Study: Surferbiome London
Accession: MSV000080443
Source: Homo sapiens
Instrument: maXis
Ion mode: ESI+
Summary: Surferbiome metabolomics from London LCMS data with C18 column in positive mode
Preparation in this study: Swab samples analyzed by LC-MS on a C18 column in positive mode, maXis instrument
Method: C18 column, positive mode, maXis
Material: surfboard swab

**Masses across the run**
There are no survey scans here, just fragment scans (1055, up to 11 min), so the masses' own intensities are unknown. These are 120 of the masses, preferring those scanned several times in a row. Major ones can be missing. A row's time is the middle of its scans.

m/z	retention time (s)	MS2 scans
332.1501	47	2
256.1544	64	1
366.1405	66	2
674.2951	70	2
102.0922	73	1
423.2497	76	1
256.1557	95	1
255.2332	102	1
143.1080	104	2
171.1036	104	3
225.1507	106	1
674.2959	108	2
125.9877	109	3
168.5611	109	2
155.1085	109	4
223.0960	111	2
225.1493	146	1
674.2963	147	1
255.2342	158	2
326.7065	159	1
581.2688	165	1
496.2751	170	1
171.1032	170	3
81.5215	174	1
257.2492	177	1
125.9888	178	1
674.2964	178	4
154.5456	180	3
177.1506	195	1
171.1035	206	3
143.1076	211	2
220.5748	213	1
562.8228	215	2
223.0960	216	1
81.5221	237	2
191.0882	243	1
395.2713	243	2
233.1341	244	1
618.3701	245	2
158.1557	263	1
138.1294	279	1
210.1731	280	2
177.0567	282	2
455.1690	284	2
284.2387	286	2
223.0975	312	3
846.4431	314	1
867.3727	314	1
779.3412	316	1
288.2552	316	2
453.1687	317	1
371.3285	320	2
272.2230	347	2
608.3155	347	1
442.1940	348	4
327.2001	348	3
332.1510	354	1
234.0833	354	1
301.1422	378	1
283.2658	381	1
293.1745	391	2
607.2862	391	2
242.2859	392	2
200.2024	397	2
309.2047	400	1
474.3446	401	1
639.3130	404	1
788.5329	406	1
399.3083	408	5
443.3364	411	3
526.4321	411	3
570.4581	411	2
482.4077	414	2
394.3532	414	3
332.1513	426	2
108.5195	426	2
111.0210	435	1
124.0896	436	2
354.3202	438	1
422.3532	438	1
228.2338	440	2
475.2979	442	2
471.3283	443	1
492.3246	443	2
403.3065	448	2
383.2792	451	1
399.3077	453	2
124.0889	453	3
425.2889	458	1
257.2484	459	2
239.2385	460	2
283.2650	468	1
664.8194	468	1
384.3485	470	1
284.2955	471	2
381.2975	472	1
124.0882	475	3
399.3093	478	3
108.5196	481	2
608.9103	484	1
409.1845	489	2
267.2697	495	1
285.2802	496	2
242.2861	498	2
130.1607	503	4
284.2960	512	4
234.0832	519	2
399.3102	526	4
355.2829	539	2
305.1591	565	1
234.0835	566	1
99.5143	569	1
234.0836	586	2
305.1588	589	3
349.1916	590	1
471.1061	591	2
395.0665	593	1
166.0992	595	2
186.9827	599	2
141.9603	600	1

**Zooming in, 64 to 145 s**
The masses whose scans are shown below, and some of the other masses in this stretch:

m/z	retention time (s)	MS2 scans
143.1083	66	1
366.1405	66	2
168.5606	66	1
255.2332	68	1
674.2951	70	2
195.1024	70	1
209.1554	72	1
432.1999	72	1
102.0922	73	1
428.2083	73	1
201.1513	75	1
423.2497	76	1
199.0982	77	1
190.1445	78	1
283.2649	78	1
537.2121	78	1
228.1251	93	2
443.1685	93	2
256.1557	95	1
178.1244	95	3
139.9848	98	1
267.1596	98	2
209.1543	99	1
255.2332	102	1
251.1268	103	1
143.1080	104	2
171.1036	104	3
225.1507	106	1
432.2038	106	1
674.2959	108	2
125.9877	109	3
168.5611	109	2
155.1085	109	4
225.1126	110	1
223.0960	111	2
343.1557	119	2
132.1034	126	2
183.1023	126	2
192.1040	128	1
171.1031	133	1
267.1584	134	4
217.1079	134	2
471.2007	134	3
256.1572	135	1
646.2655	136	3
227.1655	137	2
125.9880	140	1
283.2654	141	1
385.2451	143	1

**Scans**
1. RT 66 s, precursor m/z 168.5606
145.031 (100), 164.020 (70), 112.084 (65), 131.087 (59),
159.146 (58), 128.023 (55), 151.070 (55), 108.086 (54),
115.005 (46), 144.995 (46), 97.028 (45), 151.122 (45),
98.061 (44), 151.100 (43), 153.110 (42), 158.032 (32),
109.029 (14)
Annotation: No formula scored well. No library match.

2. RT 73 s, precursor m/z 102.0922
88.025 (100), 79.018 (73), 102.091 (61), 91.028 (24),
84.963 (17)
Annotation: Best ion formula, uncertain: C5H12NO+. Much of the strong signal is not assigned to this ion.

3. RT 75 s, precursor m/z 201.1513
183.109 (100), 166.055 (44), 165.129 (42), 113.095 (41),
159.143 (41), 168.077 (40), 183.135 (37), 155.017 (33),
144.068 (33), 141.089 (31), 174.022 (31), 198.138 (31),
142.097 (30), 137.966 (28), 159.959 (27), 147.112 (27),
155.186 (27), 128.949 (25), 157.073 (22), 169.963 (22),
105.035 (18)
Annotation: Neutral losses: 2 H2O to 165.129. No formula scored well. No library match.

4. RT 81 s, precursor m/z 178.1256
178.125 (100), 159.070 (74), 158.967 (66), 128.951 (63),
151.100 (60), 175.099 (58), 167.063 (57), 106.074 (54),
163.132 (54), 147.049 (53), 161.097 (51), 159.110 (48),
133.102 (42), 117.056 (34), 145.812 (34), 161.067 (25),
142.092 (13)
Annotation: Neutral losses: NH3 to 161.097. No formula scored well. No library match.

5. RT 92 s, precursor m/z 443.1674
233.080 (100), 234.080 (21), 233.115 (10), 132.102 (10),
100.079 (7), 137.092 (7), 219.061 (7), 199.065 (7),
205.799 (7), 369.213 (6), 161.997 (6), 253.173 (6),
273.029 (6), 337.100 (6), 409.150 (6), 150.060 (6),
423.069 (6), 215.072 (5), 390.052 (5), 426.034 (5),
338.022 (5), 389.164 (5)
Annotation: Ion formula C22H28NaO8+; adduct and structure open. Estimated probability 0.90.
Fragment ions:
233.115 C12H18NaO3+
233.080 C13H13O4+
219.061 C10H12NaO4+

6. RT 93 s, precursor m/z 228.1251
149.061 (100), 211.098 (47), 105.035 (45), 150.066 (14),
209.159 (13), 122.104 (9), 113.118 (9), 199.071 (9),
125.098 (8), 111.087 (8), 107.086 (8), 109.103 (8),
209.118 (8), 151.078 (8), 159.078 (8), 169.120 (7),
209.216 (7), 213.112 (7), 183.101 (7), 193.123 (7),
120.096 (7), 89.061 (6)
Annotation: Neutral losses: NH3 to 211.098. No formula scored well. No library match.

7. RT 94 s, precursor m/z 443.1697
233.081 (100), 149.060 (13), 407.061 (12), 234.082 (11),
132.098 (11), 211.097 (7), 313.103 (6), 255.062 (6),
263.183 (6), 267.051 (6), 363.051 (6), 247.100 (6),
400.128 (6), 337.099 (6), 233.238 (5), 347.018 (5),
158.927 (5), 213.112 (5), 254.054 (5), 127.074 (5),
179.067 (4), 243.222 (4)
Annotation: Best ion formula, uncertain: C22H28NaO8+. A better scan would help confirm this. Estimated probability 0.88.
Fragment ions:
313.103 C16H18NaO5+ (C6H10O3 lost)
255.062 C13H12NaO4+ (C9H16O4 lost)
233.081 C13H13O4+
213.112 C11H17O4+
179.067 C8H12NaO3+
149.060 C9H9O2+

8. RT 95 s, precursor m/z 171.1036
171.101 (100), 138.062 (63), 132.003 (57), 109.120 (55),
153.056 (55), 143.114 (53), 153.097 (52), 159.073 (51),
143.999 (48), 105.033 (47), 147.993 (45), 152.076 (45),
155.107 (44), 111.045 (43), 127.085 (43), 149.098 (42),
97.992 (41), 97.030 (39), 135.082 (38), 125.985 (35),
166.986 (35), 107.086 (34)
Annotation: Neutral losses: 2 H2O to 135.082, CH2O2 + H2O to 107.086. Low-mass fragments fit 155.107 C9H15O2+. No formula scored well. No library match.

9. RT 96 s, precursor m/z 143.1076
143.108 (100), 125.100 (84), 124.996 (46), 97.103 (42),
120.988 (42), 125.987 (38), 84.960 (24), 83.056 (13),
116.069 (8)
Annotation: Neutral losses: CH2O2 to 97.103. No formula scored well. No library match.

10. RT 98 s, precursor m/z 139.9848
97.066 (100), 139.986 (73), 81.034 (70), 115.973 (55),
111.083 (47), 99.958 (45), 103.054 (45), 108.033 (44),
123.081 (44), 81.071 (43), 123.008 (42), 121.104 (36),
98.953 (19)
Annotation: No formula scored well. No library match.

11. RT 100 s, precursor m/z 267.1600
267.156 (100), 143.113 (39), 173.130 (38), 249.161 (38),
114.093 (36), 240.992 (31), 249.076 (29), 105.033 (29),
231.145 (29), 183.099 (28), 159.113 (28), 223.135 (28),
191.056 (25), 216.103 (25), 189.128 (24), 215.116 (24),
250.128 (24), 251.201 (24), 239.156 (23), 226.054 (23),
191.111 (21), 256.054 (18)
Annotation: Best ion formula, uncertain: C15H23O4+. A better scan would help confirm this. Much of the strong signal is not assigned to this ion.

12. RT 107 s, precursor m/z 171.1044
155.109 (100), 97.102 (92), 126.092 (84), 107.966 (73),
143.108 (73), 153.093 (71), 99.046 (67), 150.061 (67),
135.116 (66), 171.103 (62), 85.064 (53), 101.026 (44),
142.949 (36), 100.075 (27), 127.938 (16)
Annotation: Neutral losses: H2O to 153.093, CO to 143.108, C2H2O3 to 97.102. No formula scored well. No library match.

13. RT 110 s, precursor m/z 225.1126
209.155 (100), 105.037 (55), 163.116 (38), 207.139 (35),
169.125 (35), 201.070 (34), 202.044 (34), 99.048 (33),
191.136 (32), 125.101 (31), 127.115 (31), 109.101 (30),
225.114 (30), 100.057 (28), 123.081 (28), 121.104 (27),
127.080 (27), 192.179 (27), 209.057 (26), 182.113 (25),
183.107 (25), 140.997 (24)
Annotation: Best ion formula, uncertain: C12H17O4+. The call may need more than this one scan. Much of the strong signal is not assigned to this ion.

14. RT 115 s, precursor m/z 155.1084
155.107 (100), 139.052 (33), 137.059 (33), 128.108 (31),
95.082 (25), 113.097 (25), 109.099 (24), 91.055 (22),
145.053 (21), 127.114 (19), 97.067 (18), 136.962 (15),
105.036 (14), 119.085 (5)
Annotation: Neutral losses: C2H2O to 113.097. No formula scored well. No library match.

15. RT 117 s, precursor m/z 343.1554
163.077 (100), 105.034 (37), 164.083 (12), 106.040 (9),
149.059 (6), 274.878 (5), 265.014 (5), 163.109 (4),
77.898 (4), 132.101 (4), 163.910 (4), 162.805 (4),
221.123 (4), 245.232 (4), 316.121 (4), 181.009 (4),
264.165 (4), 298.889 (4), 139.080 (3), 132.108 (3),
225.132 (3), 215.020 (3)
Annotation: Ion formula C20H23O5+; adduct and structure open. A better scan would help confirm this. Much of the strong signal is not assigned to this ion.

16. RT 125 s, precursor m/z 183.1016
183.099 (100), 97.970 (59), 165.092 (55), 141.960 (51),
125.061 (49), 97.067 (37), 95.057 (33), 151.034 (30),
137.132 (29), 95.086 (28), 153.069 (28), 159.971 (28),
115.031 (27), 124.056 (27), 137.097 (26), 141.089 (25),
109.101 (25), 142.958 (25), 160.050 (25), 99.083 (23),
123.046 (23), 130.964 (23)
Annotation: Ion formula C10H15O3+; adduct and structure open. Much of the strong signal is not assigned to this ion.

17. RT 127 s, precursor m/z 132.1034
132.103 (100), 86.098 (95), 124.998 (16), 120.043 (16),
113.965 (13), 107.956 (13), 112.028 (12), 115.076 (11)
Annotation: Neutral losses: NH3 to 115.076, CH2O2 to 86.098. Low-mass fragments fit 115.076 C6H11O2+. No formula scored well. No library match.

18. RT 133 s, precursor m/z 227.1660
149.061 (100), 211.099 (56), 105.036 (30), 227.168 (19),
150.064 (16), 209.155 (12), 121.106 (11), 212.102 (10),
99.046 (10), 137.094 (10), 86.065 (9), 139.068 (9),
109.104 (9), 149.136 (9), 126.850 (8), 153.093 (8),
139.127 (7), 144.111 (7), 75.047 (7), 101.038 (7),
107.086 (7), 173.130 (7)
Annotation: Best ion formula, uncertain: C13H23O3+. A better scan would help confirm this. Much of the strong signal is not assigned to this ion.

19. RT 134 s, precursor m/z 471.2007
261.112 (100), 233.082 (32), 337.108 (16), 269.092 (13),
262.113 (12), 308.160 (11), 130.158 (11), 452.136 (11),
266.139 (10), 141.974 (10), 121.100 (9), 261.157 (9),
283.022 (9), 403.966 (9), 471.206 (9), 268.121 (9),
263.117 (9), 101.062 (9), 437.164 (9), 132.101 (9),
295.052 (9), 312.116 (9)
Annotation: Low-mass fragments fit 130.158 C8H20N+, 121.100 C9H13+. No formula scored well. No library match.

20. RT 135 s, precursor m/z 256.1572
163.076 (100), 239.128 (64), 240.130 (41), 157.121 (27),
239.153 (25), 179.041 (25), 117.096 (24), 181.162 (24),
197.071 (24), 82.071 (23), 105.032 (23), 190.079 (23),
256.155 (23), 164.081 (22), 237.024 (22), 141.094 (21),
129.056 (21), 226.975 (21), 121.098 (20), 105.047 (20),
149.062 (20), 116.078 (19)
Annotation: No formula scored well. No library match.

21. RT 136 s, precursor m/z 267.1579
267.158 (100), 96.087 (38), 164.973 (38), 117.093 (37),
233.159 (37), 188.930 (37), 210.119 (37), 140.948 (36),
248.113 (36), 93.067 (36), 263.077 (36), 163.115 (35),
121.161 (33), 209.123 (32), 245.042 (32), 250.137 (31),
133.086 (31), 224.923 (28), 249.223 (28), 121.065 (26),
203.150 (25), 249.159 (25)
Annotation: Best ion formula, uncertain: C15H23O4+. A better scan would help confirm this. Much of the strong signal is not assigned to this ion.

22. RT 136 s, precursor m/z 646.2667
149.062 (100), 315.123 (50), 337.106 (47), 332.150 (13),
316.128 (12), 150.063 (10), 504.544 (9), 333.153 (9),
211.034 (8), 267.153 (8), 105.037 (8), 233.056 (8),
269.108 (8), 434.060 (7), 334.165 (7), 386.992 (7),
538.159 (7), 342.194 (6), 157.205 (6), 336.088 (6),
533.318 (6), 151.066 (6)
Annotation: Best ion formula, uncertain: C36H40NO10+. Another ion of the same compound would help confirm this.

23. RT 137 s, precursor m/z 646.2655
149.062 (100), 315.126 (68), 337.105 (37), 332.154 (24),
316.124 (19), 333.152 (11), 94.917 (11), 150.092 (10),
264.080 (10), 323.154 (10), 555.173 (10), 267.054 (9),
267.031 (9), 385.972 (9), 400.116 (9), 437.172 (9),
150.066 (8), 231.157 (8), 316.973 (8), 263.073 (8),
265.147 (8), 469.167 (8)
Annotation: Best ion formula, uncertain: C36H40NO10+. Another ion of the same compound would help confirm this. Estimated probability 0.72.
Fragment ions:
437.172 C29H25O4+
400.116 C24H18NO5+
337.105 C20H17O5+
333.152 C15H25O8+
332.154 C11H26NO10+
316.124 C10H22NO10+
315.126 C11H23O10+
263.073 C10H15O8+
231.157 C12H23O4+

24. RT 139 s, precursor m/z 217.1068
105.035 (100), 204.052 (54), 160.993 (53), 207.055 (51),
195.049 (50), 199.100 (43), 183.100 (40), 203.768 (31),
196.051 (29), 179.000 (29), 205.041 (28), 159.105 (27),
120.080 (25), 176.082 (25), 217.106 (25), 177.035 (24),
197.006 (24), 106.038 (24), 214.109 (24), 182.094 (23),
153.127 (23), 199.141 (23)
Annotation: Low-mass fragments fit 120.080 C8H10N+. Often a marker: 120.080 (phenylalanine immonium); isomers are possible. No formula scored well. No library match.

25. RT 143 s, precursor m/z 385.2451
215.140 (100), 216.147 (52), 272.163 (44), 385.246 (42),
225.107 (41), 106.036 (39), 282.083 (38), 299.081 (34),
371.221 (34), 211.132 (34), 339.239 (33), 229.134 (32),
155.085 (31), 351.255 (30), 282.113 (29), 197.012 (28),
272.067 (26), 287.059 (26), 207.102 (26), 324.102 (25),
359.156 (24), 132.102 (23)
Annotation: Neutral losses: H2S to 351.255, CH2O2 to 339.239. Low-mass fragments fit 155.085 C12H11+, 132.102 C6H14NO2+. No formula scored well. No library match.

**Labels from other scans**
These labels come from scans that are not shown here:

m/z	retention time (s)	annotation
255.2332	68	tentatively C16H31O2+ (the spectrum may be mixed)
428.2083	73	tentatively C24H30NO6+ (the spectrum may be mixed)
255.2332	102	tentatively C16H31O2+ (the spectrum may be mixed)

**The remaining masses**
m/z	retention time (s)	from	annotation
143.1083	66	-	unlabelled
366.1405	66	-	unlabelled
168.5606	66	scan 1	unlabelled
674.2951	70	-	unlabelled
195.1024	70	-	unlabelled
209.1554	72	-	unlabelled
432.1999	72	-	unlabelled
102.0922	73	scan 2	tentatively C5H12NO+ (the spectrum may be mixed)
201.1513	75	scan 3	unlabelled
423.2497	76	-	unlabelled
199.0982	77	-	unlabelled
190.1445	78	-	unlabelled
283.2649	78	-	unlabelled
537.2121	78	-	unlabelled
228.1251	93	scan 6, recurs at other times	unlabelled (perhaps background, or a peak's tail)
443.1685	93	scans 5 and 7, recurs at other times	C22H28NaO8+ (perhaps background, or a peak's tail)
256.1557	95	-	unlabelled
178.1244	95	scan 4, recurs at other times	unlabelled (perhaps background, or a peak's tail)
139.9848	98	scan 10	unlabelled
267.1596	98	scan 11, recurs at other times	tentatively C15H23O4+ (the spectrum may be mixed) (perhaps background, or a peak's tail)
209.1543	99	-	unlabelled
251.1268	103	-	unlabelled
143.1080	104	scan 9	unlabelled
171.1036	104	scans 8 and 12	unlabelled
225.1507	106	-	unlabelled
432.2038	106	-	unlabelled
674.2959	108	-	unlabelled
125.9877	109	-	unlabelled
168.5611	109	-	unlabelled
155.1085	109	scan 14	unlabelled
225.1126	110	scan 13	tentatively C12H17O4+ (the spectrum may be mixed)
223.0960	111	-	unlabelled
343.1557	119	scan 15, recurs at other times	probably C20H23O5+ (the spectrum may be mixed) (perhaps background, or a peak's tail)
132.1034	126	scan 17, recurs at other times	unlabelled (perhaps background, or a peak's tail)
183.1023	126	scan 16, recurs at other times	probably C10H15O3+ (the spectrum may be mixed) (perhaps background, or a peak's tail)
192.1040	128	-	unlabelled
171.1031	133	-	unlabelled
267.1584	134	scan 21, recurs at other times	tentatively C15H23O4+ (the spectrum may be mixed) (perhaps background, or a peak's tail)
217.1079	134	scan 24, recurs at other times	unlabelled (perhaps background, or a peak's tail)
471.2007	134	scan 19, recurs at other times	unlabelled (perhaps background, or a peak's tail)
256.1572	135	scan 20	unlabelled
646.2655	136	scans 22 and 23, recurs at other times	tentatively C36H40NO10+ (perhaps background, or a peak's tail)
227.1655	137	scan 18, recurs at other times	tentatively C13H23O3+ (the spectrum may be mixed) (perhaps background, or a peak's tail)
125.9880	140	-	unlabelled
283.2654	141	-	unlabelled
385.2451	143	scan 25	unlabelled